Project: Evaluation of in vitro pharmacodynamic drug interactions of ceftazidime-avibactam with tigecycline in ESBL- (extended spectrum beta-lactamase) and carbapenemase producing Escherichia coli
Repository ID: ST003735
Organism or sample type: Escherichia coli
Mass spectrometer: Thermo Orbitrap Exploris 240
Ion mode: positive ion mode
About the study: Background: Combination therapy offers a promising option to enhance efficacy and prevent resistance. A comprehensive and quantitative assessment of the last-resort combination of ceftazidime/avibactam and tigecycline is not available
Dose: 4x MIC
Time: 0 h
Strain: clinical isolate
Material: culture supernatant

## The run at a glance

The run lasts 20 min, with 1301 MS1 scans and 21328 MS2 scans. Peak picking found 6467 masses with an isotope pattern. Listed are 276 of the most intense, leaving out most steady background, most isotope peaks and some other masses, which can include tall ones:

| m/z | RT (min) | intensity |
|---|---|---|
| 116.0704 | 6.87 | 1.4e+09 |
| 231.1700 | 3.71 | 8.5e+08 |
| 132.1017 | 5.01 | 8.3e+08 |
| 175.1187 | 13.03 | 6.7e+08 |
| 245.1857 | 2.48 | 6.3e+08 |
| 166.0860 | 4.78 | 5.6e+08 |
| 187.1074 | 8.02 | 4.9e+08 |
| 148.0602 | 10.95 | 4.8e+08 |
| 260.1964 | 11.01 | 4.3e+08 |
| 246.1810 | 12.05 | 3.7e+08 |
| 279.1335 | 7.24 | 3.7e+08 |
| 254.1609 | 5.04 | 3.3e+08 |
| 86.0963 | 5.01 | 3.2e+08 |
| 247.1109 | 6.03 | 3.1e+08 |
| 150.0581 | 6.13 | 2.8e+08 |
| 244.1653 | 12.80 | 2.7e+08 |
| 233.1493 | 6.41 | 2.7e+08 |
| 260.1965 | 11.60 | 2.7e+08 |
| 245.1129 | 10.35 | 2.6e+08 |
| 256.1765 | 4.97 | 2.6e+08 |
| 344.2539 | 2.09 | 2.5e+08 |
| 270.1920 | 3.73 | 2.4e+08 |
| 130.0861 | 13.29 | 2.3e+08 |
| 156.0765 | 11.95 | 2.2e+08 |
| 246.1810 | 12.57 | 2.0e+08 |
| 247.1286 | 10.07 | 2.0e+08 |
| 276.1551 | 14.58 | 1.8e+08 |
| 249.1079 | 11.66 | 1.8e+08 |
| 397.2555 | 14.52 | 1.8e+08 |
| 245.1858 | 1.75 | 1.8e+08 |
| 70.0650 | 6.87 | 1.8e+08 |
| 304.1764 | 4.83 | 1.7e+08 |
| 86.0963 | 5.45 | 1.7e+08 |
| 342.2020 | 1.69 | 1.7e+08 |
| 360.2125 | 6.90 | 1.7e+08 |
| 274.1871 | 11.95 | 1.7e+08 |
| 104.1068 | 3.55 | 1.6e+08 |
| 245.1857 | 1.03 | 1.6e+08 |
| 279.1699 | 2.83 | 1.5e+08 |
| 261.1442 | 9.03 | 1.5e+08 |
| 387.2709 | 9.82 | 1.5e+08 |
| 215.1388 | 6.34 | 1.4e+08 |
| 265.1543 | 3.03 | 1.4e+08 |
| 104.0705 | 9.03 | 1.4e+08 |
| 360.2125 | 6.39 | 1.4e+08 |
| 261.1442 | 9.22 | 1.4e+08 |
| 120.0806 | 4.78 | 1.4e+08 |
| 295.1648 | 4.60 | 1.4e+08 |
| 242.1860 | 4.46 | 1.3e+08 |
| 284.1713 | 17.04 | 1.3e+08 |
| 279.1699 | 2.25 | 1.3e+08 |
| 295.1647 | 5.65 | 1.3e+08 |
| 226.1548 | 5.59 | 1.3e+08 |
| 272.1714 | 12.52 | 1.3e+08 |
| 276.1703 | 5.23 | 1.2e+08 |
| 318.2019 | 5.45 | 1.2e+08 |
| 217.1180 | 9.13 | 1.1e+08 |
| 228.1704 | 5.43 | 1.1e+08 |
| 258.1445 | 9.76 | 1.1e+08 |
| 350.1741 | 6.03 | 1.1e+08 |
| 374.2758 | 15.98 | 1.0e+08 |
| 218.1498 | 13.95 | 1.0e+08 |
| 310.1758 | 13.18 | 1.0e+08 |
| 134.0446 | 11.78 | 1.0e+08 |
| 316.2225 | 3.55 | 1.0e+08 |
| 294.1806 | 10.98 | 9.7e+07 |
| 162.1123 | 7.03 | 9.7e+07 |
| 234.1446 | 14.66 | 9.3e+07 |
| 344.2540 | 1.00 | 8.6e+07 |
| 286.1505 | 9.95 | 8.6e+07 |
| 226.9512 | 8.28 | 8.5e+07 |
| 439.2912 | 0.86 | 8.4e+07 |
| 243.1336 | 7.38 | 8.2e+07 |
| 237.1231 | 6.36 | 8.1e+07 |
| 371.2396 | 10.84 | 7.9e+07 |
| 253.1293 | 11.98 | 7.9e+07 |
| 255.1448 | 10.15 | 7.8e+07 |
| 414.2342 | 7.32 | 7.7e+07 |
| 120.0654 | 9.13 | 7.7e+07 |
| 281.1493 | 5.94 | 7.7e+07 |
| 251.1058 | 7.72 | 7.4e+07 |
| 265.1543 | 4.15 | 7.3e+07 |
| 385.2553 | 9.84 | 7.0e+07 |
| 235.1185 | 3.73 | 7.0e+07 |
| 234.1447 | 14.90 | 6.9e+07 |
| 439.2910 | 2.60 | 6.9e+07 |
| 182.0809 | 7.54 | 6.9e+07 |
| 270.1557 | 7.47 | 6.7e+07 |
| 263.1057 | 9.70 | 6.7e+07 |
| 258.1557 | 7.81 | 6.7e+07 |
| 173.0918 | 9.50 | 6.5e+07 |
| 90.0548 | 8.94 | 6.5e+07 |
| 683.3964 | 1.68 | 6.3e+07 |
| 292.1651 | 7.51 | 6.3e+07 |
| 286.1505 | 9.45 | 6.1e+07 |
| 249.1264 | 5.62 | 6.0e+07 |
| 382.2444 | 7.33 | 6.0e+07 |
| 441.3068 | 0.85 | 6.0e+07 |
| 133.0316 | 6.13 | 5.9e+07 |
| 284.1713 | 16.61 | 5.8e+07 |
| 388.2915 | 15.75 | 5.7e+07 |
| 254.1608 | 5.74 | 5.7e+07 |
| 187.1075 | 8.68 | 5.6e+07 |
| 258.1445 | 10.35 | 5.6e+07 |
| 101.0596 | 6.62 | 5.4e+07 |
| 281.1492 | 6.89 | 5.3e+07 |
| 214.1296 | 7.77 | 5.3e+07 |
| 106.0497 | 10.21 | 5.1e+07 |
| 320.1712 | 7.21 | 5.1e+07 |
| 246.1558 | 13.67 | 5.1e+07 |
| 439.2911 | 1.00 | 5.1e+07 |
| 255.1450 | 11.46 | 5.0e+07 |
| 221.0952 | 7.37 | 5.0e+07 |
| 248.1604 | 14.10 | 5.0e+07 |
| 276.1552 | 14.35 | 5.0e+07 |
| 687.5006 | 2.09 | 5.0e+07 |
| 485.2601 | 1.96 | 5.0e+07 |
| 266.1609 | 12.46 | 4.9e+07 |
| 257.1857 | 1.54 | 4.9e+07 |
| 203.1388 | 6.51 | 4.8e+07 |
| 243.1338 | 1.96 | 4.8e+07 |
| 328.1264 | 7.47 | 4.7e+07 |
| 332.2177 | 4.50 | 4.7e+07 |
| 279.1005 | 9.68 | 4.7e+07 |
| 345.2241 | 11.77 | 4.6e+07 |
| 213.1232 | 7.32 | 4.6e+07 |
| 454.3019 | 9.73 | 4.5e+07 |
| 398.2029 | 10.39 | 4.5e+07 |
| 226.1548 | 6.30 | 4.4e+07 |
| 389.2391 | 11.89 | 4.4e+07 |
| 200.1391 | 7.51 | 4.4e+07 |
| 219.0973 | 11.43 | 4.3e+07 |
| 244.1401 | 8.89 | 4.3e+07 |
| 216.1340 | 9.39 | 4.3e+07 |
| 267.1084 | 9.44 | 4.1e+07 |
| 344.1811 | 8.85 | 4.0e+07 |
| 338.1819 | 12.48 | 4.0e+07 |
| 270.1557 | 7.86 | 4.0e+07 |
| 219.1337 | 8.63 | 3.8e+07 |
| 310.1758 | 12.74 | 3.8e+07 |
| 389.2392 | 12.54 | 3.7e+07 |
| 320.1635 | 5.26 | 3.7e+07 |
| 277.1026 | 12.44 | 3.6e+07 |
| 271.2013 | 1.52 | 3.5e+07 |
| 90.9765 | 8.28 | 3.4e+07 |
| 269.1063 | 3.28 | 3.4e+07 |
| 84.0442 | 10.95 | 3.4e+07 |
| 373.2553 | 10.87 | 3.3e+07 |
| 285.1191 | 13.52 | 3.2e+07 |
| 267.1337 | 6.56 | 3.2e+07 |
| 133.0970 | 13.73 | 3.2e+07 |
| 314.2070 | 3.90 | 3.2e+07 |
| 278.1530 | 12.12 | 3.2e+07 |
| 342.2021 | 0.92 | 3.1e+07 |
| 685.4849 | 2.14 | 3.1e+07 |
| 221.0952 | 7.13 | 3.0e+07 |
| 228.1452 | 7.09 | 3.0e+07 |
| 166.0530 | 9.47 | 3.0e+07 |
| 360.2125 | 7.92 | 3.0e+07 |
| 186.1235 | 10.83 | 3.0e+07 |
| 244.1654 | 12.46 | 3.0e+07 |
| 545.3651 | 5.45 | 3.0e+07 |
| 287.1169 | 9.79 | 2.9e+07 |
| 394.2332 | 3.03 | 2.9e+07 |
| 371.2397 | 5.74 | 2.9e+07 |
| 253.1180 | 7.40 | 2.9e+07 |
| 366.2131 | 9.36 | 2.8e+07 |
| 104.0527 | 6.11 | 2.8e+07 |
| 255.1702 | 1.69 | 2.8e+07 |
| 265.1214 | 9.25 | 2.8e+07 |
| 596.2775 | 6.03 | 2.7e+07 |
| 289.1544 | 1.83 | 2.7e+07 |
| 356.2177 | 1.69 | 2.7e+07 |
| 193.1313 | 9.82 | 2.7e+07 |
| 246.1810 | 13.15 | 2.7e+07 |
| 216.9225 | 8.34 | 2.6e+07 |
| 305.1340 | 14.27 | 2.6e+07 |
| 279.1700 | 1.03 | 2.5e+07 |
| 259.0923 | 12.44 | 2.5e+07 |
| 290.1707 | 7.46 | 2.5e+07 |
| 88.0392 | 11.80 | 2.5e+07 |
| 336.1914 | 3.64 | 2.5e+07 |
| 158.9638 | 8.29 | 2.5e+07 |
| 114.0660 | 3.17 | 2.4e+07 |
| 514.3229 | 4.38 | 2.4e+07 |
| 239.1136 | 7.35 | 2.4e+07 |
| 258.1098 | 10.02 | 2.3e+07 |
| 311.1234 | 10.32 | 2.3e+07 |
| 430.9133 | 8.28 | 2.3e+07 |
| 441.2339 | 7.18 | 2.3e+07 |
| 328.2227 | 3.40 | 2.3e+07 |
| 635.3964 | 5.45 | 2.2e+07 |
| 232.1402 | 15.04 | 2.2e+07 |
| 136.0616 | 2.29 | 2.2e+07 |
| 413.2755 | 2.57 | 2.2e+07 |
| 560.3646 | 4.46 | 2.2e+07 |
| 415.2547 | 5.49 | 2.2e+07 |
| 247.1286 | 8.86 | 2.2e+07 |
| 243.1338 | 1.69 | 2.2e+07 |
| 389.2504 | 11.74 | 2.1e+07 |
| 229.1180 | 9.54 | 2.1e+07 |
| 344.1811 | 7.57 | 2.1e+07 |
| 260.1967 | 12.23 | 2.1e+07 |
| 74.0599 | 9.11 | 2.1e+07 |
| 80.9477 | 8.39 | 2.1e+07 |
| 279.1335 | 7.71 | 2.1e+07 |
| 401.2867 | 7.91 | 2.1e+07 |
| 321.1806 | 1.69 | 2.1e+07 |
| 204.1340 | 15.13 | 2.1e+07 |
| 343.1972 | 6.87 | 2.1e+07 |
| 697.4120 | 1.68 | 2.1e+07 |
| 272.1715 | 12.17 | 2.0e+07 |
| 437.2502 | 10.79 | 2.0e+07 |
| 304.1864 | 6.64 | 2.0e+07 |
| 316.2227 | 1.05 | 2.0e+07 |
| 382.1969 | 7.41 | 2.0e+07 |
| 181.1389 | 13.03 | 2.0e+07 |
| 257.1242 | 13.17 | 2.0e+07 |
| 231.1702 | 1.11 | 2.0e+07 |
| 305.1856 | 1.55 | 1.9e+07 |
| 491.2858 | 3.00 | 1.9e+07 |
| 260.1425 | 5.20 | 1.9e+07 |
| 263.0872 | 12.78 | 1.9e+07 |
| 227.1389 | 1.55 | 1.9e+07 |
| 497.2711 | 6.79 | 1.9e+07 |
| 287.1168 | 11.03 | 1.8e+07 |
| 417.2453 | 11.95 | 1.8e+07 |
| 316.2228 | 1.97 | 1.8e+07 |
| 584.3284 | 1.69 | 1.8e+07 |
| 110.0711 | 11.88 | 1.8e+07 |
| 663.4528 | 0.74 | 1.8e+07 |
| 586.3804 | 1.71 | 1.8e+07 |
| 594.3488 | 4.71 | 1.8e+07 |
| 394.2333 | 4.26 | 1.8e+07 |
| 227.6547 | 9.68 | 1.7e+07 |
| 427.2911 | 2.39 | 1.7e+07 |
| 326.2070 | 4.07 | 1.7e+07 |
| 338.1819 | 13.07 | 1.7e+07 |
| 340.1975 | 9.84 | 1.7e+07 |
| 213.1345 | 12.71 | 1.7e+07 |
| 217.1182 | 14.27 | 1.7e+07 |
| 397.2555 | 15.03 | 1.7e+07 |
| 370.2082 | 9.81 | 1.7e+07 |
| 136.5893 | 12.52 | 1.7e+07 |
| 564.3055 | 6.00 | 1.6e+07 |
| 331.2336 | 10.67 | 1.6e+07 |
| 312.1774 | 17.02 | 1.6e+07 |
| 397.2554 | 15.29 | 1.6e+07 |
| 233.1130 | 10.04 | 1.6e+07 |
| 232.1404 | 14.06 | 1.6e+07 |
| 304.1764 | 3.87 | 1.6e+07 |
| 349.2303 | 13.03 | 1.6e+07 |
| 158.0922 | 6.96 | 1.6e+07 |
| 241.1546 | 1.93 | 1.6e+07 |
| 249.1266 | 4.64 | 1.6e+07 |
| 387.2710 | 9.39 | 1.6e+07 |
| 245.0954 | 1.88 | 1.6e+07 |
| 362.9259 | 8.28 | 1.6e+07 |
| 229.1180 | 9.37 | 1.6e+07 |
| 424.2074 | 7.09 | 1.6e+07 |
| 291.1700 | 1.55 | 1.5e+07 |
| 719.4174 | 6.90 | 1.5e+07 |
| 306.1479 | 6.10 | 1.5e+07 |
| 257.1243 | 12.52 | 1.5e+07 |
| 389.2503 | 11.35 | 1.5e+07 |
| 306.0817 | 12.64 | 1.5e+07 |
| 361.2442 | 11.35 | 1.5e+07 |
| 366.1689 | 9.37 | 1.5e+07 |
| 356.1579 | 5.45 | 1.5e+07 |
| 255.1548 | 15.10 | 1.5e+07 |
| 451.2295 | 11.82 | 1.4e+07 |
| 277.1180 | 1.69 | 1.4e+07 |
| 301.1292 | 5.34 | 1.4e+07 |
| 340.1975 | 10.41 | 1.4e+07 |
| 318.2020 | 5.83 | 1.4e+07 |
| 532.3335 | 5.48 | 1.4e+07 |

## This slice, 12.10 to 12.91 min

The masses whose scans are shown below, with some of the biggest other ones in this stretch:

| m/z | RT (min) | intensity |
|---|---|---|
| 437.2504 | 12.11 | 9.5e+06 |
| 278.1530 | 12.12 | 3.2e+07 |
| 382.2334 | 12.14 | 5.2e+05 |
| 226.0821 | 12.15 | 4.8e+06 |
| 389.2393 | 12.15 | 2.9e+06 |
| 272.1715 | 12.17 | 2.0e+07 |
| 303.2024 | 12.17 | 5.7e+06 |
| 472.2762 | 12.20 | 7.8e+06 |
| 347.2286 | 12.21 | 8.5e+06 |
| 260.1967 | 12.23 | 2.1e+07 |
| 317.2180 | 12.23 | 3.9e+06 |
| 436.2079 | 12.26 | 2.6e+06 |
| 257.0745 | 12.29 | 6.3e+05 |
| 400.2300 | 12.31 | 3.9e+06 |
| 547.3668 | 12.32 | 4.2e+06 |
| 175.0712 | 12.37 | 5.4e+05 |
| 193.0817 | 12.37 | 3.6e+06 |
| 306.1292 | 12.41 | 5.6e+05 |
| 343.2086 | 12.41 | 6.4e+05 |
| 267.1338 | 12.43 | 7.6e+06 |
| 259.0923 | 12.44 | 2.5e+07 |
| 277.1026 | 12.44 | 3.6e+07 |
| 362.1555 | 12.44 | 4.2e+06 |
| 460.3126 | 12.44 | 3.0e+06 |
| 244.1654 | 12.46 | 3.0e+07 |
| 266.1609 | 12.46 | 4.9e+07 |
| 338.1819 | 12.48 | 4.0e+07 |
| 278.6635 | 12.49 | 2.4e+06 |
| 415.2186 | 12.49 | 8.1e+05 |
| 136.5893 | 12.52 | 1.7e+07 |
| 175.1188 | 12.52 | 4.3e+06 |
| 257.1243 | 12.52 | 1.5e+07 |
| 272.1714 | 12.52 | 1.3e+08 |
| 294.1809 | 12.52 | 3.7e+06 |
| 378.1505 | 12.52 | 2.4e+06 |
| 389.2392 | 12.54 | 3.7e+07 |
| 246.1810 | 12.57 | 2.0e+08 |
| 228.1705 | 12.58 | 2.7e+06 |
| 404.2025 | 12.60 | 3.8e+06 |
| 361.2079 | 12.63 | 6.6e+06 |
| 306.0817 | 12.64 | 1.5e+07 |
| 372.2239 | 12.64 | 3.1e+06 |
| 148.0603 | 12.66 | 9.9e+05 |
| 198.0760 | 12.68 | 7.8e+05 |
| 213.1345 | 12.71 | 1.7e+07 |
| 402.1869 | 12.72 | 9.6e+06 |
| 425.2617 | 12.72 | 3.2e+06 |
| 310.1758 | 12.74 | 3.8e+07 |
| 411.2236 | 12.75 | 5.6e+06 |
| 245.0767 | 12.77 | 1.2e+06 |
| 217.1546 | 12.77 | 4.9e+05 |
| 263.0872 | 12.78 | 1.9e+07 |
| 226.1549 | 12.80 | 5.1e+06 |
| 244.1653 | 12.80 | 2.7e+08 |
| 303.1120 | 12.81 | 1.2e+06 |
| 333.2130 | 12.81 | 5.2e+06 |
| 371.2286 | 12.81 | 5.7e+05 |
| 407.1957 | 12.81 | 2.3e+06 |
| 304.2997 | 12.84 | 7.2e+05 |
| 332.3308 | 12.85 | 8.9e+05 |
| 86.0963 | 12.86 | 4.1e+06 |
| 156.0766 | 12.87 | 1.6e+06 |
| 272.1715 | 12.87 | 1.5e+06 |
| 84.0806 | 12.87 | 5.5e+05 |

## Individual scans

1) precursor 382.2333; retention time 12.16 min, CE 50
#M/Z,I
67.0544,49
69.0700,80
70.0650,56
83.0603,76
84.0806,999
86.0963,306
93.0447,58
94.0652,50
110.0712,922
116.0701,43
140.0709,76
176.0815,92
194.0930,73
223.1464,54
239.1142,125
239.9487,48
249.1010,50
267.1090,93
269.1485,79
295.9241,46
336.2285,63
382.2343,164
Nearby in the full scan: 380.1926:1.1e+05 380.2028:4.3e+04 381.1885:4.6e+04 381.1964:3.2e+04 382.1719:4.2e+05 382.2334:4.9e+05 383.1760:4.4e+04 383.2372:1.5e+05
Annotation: Level 4: C19H31N3O5 | [M+H]+.
Peak assignments:
  67.0544: C5H7+
  69.0700: C5H9+
  70.0650: C4H8N+
  83.0603: C4H7N2+
  84.0806: C5H10N+
  86.0963: C5H12N+
  93.0447: C5H5N2+
  94.0652: C6H8N+
  110.0712: C5H8N3+
  116.0701: C5H10NO2+
  140.0709: C7H10NO2+
  176.0815: C9H10N3O+
  194.0930: C9H12N3O2+
  239.1142: C12H17NO4+•
  269.1485: C13H21N2O4+
  336.2285: C18H30N3O3+ loss of CH2O2
  382.2343: precursor

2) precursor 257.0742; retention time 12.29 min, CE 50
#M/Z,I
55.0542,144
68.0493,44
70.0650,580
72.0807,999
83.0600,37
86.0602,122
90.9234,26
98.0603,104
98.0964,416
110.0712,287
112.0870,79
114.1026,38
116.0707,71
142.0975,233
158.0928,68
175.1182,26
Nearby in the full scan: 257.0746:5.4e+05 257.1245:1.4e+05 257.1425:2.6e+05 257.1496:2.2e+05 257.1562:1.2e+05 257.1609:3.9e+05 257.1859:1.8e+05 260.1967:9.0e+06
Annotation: The ion is C8H14N2NaO6+. This ion alone may not settle the call. Estimated probability 0.96.
Peak assignments:
  55.0542: C4H7+
  68.0493: C4H6N+
  70.0650: C4H8N+
  72.0807: C4H10N+
  86.0602: C4H8NO+
  98.0603: C5H8NO+
  98.0964: C6H12N+
  116.0707: C5H10NO2+

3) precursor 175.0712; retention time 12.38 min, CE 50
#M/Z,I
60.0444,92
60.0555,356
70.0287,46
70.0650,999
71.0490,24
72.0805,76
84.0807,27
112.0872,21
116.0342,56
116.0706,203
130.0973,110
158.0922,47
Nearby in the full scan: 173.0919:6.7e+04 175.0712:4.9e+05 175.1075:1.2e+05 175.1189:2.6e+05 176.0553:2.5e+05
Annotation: The ion is C6H11N2O4+. Estimated probability 0.97. Likely class: Carboxylic acids and derivatives.
Peak assignments:
  60.0444: C2H6NO+
  70.0287: C3H4NO+
  70.0650: C4H8N+
  72.0805: C4H10N+
  116.0342: C4H6NO3+ loss of C2H5NO
  116.0706: C5H10NO2+ loss of CHNO2

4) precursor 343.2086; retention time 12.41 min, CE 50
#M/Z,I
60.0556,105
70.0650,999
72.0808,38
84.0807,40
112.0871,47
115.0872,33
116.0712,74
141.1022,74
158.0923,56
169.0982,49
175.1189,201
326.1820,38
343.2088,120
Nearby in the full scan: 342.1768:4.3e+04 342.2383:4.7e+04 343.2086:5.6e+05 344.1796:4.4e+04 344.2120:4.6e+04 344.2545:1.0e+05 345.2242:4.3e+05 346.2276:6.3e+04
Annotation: Level 3: related to the [M+H]+ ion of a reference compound, CCC(C)C(N)C(=O)N1CCCC1C(=O)NC(CCCN=C(N)N)C(=O)O, with -C3H6 (-42.0470 Da). Formula C14H26N6O4, [M+H]+. Treat the relationship as a lead only.
Peak assignments:
  70.0650: C4H8N+
  72.0808: C4H10N+
  84.0807: C5H10N+
  112.0871: C5H10N3+
  115.0872: C5H11N2O+
  116.0712: C5H10NO2+
  141.1022: C7H13N2O+
  158.0923: C6H12N3O2+
  175.1189: C6H15N4O2+
  326.1820: C14H24N5O4+ loss of NH3
  343.2088: precursor

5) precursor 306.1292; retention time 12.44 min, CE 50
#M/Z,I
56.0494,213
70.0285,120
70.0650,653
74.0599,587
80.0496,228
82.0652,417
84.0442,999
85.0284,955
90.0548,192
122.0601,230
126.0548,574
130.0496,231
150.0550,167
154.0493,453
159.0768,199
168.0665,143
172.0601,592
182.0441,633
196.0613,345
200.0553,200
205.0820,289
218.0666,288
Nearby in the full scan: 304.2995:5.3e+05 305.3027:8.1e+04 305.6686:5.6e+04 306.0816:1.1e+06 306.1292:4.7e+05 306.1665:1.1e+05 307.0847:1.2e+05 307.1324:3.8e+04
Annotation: Ion C11H20N3O7+, likely [M+H]+ of C11H19N3O7; structure open. Estimated probability 0.96.
Peak assignments:
  56.0494: C3H6N+
  70.0285: C3H4NO+
  70.0650: C4H8N+
  74.0599: C3H8NO+
  80.0496: C5H6N+
  82.0652: C5H8N+
  84.0442: C4H6NO+
  85.0284: C4H5O2+
  90.0548: C3H8NO2+
  122.0601: C7H8NO+
  126.0548: C6H8NO2+
  130.0496: C5H8NO3+
  150.0550: C8H8NO2+
  154.0493: C7H8NO3+
  159.0768: C6H11N2O3+
  172.0601: C7H10NO4+
  182.0441: C8H8NO4+
  196.0613: C9H10NO4+
  200.0553: C8H10NO5+
  205.0820: C7H13N2O5+
  218.0666: C8H12NO6+ loss of C3H8N2O

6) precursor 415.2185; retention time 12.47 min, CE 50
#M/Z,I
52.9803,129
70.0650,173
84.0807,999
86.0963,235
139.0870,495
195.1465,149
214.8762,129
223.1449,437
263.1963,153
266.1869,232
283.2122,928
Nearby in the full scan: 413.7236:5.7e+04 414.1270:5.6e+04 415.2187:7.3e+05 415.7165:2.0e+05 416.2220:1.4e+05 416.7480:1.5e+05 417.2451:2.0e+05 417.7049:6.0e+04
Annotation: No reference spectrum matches. No formula scored well. Small ions: 86.0963 C5H12N+, 84.0807 C5H10N+, 70.0650 C4H8N+.

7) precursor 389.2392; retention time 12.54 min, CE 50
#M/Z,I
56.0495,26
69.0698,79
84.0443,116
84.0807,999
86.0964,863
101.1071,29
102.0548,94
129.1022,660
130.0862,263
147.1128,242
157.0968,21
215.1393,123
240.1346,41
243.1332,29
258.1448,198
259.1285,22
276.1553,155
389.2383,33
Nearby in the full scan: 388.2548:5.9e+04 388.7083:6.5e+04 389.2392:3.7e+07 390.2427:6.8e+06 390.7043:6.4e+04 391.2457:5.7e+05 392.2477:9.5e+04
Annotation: Ion C17H33N4O6+, likely [M+H]+ of C17H32N4O6; structure open. Estimated probability 0.95.
Peak assignments:
  69.0698: C5H9+
  84.0443: C4H6NO+
  84.0807: C5H10N+
  86.0964: C5H12N+
  102.0548: C4H8NO2+
  129.1022: C6H13N2O+
  130.0862: C6H12NO2+
  147.1128: C6H15N2O2+
  215.1393: C10H19N2O3+
  240.1346: C11H18N3O3+
  258.1448: C11H20N3O4+
  276.1553: C11H22N3O5+
  389.2383: precursor
Possible structures for C17H32N4O6 [M+H]+ (probability):
  0.30 Lys-Ile-Glu, CCC(C)C(NC(=O)C(N)CCCCN)C(=O)NC(CCC(=O)O)C(=O)O
  0.11 Lys-Leu-Glu, CC(C)CC(NC(=O)C(N)CCCCN)C(=O)NC(CCC(=O)O)C(=O)O
  0.59 not listed

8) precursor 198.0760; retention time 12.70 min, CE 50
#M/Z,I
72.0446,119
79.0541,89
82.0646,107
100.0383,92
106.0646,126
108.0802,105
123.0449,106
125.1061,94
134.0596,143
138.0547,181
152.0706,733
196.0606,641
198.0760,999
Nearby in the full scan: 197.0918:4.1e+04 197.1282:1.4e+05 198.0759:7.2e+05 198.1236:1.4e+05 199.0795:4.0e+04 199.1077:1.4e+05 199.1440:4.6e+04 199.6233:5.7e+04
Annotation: Ion C9H12NO4+, likely [M+H]+ of C9H11NO4; structure open. Estimated probability 0.81.
Peak assignments:
  72.0446: C3H6NO+
  79.0541: C6H7+
  82.0646: C5H8N+
  100.0383: C4H6NO2+ loss of C5H6O2
  106.0646: C7H8N+ loss of C2H4O4
  108.0802: C7H10N+ loss of C2H2O4
  123.0449: C7H7O2+ loss of C2H5NO2
  134.0596: C8H8NO+ loss of CH2O2 + H2O
  138.0547: C7H8NO2+ loss of C2H4O2
  152.0706: C8H10NO2+ loss of CH2O2
  198.0760: precursor
Possible structures for C9H11NO4 [M+H]+ (probability):
  0.24 dopa, NC(Cc1ccc(O)c(O)c1)C(=O)O
  0.04 2-(4-hydroxy-3,5-dimethyl-6-oxo-1H-pyridin-2-yl)acetic acid, Cc1c(O)nc(CC(=O)O)c(C)c1O
  0.03 3, 4 Dihydroxy phenyl alanine, CC(Nc1ccc(O)c(O)c1)C(=O)O
  0.69 not listed

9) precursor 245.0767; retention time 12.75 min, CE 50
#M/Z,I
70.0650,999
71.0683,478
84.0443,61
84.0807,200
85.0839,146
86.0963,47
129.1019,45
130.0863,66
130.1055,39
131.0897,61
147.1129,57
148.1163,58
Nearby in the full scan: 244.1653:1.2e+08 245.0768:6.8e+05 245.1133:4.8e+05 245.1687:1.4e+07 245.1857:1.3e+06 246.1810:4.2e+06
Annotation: Tentative composition C9H13N2O6+. Estimated probability 0.53. The spectrum may be mixed.
Peak assignments:
  70.0650: C4H8N+
  84.0443: C4H6NO+
  84.0807: C5H10N+
  129.1019: C6H13N2O+
  130.0863: C6H12NO2+
Possible structures for C9H12N2O6 [M+H]+ (probability):
  0.10 PyroGlu-Asp, O=C(O)CC(NC(=O)C1CCC(=O)N1)C(=O)O
  0.90 not listed

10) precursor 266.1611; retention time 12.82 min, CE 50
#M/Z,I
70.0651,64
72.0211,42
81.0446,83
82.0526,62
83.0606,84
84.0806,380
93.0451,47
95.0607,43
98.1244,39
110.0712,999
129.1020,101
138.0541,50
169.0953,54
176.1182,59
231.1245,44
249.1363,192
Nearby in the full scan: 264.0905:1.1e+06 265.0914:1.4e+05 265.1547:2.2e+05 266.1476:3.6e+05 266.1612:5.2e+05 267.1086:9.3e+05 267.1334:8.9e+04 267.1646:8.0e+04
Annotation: The ion is C12H20N5O2+. Estimated probability 0.95.
Peak assignments:
  70.0651: C4H8N+
  81.0446: C4H5N2+
  83.0606: C4H7N2+
  84.0806: C5H10N+
  93.0451: C5H5N2+
  95.0607: C5H7N2+
  110.0712: C5H8N3+
  129.1020: C6H13N2O+
  138.0541: C7H8NO2+
  176.1182: C10H14N3+ loss of C2H6N2O2
  231.1245: C12H15N4O+ loss of H2O + NH3

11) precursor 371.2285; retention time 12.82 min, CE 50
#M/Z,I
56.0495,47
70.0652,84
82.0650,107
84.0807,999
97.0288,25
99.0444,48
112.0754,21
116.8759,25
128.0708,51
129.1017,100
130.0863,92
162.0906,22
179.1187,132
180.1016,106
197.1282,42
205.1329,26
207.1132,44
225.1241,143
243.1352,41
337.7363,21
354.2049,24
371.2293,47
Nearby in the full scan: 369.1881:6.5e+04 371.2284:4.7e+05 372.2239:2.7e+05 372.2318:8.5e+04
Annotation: Tentative composition C17H31N4O5+. Estimated probability 0.89.
Peak assignments:
  56.0495: C3H6N+
  70.0652: C4H8N+
  82.0650: C5H8N+
  84.0807: C5H10N+
  99.0444: C5H7O2+
  128.0708: C6H10NO2+
  129.1017: C6H13N2O+
  130.0863: C6H12NO2+
  180.1016: C10H14NO2+
  197.1282: C10H17N2O2+
  207.1132: C11H15N2O2+
  225.1241: C11H17N2O3+
  371.2293: precursor

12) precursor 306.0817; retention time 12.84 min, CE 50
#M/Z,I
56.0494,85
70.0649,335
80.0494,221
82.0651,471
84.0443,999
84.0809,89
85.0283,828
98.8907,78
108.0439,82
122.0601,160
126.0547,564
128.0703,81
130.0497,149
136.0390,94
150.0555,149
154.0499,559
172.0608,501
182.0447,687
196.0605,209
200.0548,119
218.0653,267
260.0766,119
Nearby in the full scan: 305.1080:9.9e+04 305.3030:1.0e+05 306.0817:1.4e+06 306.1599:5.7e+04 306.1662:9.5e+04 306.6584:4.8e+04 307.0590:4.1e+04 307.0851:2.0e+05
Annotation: Ion C11H16NO9+, likely [M+H]+ of C11H15NO9; structure open. Estimated probability 0.99. Likely class: Carboxylic acids and derivatives.
Peak assignments:
  56.0494: C3H6N+
  70.0649: C4H8N+
  80.0494: C5H6N+
  82.0651: C5H8N+
  84.0443: C4H6NO+
  84.0809: C5H10N+
  85.0283: C4H5O2+
  108.0439: C6H6NO+
  122.0601: C7H8NO+
  126.0547: C6H8NO2+
  128.0703: C6H10NO2+
  130.0497: C5H8NO3+
  136.0390: C7H6NO2+
  150.0555: C8H8NO2+
  154.0499: C7H8NO3+
  172.0608: C7H10NO4+
  182.0447: C8H8NO4+
  196.0605: C9H10NO4+
  200.0548: C8H10NO5+
  218.0653: C8H12NO6+ loss of C3H4O3
  260.0766: C10H14NO7+ loss of CH2O2

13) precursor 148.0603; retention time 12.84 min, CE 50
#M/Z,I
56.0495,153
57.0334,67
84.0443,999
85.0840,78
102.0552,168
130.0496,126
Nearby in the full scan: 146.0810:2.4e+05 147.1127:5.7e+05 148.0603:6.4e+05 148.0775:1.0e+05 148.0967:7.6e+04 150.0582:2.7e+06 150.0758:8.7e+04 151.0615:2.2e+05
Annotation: The ion is C5H10NO4+. May be an in-source fragment. Estimated probability 1.00.
Peak assignments:
  56.0495: C3H6N+ loss of C2H4O4
  57.0334: C3H5O+ loss of C2H5NO3
  84.0443: C4H6NO+ loss of CH2O2 + H2O
  102.0552: C4H8NO2+ loss of CH2O2
  130.0496: C5H8NO3+ loss of H2O

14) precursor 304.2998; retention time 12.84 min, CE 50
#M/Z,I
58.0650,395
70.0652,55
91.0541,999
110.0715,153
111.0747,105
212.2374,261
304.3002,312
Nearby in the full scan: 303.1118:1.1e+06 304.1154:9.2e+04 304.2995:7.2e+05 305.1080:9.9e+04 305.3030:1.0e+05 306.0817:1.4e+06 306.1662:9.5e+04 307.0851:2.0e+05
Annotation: The ion is C21H38N+. Estimated probability 1.00.
Peak assignments:
  58.0650: C3H8N+
  70.0652: C4H8N+
  91.0541: C7H7+
  212.2374: C14H30N+ loss of C7H8
  304.3002: precursor

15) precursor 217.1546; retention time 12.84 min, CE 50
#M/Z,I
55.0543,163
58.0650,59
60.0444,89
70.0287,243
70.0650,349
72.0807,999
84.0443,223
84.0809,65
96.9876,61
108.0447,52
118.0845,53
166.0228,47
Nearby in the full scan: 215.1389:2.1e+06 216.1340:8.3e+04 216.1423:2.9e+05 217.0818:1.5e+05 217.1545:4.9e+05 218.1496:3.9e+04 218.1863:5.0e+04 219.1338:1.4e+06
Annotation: Ion C10H21N2O3+, likely [M+H]+ of C10H20N2O3; structure open. Estimated probability 0.94. Likely class: Carboxylic acids and derivatives.
Peak assignments:
  55.0543: C4H7+
  58.0650: C3H8N+
  60.0444: C2H6NO+
  70.0287: C3H4NO+
  70.0650: C4H8N+
  72.0807: C4H10N+
  84.0443: C4H6NO+
  84.0809: C5H10N+
  108.0447: C6H6NO+

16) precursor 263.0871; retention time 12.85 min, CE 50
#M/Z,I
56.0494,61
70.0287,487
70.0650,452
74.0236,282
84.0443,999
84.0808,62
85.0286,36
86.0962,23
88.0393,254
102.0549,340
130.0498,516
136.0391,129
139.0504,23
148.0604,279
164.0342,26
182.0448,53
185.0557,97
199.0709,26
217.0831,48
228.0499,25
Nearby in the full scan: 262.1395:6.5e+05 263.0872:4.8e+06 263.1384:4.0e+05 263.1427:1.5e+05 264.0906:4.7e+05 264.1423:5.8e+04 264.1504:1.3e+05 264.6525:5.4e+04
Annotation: Ion C9H15N2O7+, likely [M+H]+ of C9H14N2O7; structure open. Estimated probability 1.00.
Peak assignments:
  56.0494: C3H6N+
  70.0287: C3H4NO+
  70.0650: C4H8N+
  74.0236: C2H4NO2+
  84.0443: C4H6NO+
  84.0808: C5H10N+
  88.0393: C3H6NO2+
  102.0549: C4H8NO2+
  130.0498: C5H8NO3+
  136.0391: C7H6NO2+
  148.0604: C5H10NO4+
  182.0448: C8H8NO4+
  185.0557: C7H9N2O4+ loss of C2H6O3
Possible structures for C9H14N2O7 [M+H]+ (probability):
  0.25 beta-Asp-Glu, NC(CC(=O)NC(CCC(=O)O)C(=O)O)C(=O)O
  0.07 Glutamylaspartate, NC(CCC(=O)NC(CC(=O)O)C(=O)O)C(=O)O
  0.05 Asp-Glu, NC(CC(=O)O)C(=O)NC(CCC(=O)O)C(=O)O
  0.03 NC(CCC(=O)O)C(=O)NC(CC(=O)O)C(=O)O
  0.60 not listed

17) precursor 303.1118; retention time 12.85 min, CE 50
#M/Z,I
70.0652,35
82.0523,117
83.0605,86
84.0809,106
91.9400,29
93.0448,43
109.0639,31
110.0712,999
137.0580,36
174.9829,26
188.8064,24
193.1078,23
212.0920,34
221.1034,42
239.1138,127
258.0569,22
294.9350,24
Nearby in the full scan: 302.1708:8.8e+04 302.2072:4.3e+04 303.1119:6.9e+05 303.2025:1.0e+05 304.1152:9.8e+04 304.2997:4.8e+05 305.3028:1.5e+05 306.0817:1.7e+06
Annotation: Ion C11H19N4O4S+, likely [M+H]+ of C11H18N4O4S; structure open. Estimated probability 0.96.
Peak assignments:
  83.0605: C4H7N2+
  84.0809: C5H10N+
  93.0448: C5H5N2+
  110.0712: C5H8N3+
  221.1034: C10H13N4O2+
  239.1138: C10H15N4O3+ loss of CH4OS
Possible structures for C11H18N4O4S [M+H]+ (probability):
  0.25 CS(=O)CCC(NC(=O)C(N)Cc1cnc[nH]1)C(=O)O
  0.75 not listed

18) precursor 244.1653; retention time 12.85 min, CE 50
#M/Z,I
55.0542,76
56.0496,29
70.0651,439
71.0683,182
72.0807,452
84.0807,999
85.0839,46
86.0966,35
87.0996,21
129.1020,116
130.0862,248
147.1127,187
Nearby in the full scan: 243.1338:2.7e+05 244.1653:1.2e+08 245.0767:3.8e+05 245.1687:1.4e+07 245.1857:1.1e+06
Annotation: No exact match. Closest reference: Lysyl-Isoleucine, CCC(C)C(NC(=O)C(N)CCCCN)C(=O)O ([M+H]+ 260.1969), shifted by -16.0313 (-CH4). Ion C11H22N3O3+, neutral C11H21N3O3. Treat the relationship as a lead only.
Peak assignments:
  56.0496: C3H6N+
  70.0651: C4H8N+
  72.0807: C4H10N+
  84.0807: C5H10N+
  86.0966: C5H12N+
  129.1020: C6H13N2O+
  130.0862: C6H12NO2+
  147.1127: C6H15N2O2+ loss of C5H7NO

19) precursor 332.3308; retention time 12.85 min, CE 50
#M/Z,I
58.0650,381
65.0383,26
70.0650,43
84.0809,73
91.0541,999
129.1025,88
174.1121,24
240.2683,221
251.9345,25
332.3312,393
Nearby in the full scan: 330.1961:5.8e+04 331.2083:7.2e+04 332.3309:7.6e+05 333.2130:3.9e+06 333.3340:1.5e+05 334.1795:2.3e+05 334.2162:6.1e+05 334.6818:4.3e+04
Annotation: The ion is C23H42N+. Estimated probability 1.00.
Peak assignments:
  58.0650: C3H8N+
  70.0650: C4H8N+
  84.0809: C5H10N+
  91.0541: C7H7+
  240.2683: C16H34N+ loss of C7H8
  332.3312: precursor

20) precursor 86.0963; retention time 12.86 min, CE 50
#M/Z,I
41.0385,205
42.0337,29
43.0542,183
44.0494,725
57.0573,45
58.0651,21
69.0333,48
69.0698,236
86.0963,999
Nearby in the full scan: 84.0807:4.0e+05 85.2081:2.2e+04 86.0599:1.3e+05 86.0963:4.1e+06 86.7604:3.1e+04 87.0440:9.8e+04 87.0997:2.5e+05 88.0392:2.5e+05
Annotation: The ion is C5H12N+. May be an in-source fragment. Estimated probability 1.00.
Peak assignments:
  41.0385: C3H5+ loss of C2H7N
  43.0542: C3H7+ loss of C2H5N
  44.0494: C2H6N+ loss of C3H6
  69.0698: C5H9+ loss of NH3
  86.0963: precursor

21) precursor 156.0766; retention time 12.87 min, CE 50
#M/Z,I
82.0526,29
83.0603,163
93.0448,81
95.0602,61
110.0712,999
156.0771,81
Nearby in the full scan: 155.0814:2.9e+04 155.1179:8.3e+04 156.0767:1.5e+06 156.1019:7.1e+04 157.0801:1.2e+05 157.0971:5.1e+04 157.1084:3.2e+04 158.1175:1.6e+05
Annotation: C6H9N3O2, seen as [M+H]+. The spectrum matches histidine, NC(Cc1cnc[nH]1)C(=O)O (MSI level 2).
Peak assignments:
  83.0603: C4H7N2+ from *Cc1cnc[nH]1
  93.0448: C5H5N2+ loss of CH5NO2
  95.0602: C5H7N2+ loss of CH3NO2
  110.0712: C5H8N3+ histidine immonium
  156.0771: precursor

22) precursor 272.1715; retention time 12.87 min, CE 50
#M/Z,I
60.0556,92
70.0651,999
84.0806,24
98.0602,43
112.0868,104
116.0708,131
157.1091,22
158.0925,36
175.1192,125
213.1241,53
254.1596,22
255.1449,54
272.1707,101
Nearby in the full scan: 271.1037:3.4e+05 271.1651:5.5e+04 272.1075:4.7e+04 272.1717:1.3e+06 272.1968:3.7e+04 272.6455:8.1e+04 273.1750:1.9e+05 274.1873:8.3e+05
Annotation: Ion C11H22N5O3+, likely [M+H]+ of C11H21N5O3; structure open. Estimated probability 0.99. Likely class: Carboxylic acids and derivatives.
Peak assignments:
  70.0651: C4H8N+
  98.0602: C5H8NO+
  112.0868: C5H10N3+
  116.0708: C5H10NO2+
  175.1192: C6H15N4O2+ loss of C5H7NO
  213.1241: C10H17N2O3+ loss of CH5N3
  255.1449: C11H19N4O3+ loss of NH3
  272.1707: precursor
Possible structures for C11H21N5O3 [M+H]+ (probability):
  0.40 NC(N)=NCCCC(N)C(=O)N1CCCC1C(=O)O
  0.07 Prolylarginine, N=C(N)NCCCC(NC(=O)C1CCCN1)C(=O)O
  0.53 not listed

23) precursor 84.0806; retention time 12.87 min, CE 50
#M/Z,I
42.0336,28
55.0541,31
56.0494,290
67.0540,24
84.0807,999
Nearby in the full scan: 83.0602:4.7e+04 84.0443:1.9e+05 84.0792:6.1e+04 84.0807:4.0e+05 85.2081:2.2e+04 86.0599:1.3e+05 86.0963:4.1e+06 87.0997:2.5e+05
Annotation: The ion is C5H10N+. Estimated probability 1.00.
Peak assignments:
  42.0336: C2H4N+ loss of C3H6
  55.0541: C4H7+ loss of CH3N
  56.0494: C3H6N+ loss of C2H4
  67.0540: C5H7+ loss of NH3
  84.0807: precursor

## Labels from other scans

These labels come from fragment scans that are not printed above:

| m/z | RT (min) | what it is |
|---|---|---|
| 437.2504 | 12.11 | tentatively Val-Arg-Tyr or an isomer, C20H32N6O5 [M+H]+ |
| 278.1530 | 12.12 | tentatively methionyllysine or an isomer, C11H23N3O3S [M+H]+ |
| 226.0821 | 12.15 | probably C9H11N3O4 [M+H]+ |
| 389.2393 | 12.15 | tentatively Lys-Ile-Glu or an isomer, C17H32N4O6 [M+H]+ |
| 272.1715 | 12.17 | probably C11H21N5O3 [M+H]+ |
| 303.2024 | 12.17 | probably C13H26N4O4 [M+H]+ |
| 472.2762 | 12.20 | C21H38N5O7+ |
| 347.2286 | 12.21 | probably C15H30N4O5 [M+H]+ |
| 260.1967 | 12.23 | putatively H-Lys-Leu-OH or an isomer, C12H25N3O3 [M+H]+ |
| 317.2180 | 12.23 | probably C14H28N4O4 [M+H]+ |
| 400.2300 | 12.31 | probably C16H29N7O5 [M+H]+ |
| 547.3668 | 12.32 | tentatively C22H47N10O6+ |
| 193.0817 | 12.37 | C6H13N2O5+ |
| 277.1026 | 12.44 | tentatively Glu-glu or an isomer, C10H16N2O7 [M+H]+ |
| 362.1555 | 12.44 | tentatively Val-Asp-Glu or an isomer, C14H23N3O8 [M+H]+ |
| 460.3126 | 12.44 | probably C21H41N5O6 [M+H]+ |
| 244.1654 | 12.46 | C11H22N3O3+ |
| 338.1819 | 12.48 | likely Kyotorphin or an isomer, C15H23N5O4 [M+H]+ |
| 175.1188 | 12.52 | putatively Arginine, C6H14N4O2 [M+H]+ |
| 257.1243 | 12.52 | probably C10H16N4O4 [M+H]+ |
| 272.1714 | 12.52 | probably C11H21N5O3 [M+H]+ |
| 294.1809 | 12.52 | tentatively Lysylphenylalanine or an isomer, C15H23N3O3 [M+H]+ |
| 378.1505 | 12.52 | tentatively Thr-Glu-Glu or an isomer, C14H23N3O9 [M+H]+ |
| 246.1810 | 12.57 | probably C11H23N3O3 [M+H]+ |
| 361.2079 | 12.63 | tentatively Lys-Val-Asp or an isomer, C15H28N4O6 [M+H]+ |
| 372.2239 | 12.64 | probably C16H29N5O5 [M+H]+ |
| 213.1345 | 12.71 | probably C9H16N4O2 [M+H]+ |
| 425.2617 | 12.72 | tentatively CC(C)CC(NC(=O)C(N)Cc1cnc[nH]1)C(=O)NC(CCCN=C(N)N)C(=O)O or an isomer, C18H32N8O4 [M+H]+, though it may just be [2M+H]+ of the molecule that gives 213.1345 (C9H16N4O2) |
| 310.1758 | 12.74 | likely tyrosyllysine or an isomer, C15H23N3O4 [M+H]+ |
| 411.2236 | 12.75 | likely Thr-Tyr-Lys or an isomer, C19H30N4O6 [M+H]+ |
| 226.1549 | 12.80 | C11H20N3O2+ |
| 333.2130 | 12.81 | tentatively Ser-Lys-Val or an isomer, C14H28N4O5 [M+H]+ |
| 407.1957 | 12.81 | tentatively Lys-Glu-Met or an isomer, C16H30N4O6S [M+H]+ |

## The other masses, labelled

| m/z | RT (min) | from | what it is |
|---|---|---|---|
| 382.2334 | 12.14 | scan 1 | probably C19H31N3O5 [M+H]+ |
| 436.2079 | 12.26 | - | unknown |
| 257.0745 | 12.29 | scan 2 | probably C8H14N2NaO6+ |
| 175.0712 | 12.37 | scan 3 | C6H11N2O4+ |
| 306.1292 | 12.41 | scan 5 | probably C11H19N3O7 [M+H]+ |
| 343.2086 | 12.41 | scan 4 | probably C14H26N6O4 [M+H]+ |
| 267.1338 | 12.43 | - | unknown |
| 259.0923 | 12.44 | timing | probably [M+H-H2O]+ of the molecule that gives 277.1026 (tentatively Glu-glu or an isomer) |
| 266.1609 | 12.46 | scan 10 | C12H20N5O2+ |
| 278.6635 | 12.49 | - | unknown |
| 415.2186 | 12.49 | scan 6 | unknown |
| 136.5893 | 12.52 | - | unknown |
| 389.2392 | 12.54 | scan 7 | probably C17H32N4O6 [M+H]+ |
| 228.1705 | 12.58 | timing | probably [M+H-H2O]+ of the molecule that gives 246.1810 (C11H23N3O3) |
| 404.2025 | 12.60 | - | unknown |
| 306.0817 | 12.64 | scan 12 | probably C11H15NO9 [M+H]+ |
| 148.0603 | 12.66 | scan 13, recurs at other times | C5H10NO4+ (perhaps background, or a peak's tail) |
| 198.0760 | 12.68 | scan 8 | probably C9H11NO4 [M+H]+ |
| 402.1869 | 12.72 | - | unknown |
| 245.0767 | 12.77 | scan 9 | tentatively C9H13N2O6+ (the spectrum may be mixed) |
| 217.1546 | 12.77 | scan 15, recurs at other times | probably C10H20N2O3 [M+H]+ (perhaps background, or a peak's tail) |
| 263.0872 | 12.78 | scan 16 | probably C9H14N2O7 [M+H]+ |
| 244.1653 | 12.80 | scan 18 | probably C11H21N3O3 [M+H]+ |
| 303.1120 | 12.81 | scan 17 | probably C11H18N4O4S [M+H]+ |
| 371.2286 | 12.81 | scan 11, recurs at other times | tentatively C17H31N4O5+ (perhaps background, or a peak's tail) |
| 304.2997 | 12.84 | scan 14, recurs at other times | C21H38N+ (perhaps background, or a peak's tail) |
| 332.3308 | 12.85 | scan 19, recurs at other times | C23H42N+ (perhaps background, or a peak's tail) |
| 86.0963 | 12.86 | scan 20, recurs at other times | C5H12N+ (perhaps background, or a peak's tail) |
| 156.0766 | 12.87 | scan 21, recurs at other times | putatively histidine, C6H9N3O2 [M+H]+ (perhaps background, or a peak's tail) |
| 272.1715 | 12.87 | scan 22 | probably C11H21N5O3 [M+H]+ |
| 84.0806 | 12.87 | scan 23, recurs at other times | C5H10N+ (perhaps background, or a peak's tail) |

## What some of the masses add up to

- At 12.44 min, 2 masses probably come from one molecule, tentatively Glu-glu or an isomer (C10H16N2O7): 277.1026 [M+H]+ and 259.0923 [M+H-H2O]+.
- At 12.57 min, 2 masses probably come from one molecule, C11H23N3O3: 246.1810 [M+H]+ and 228.1705 [M+H-H2O]+.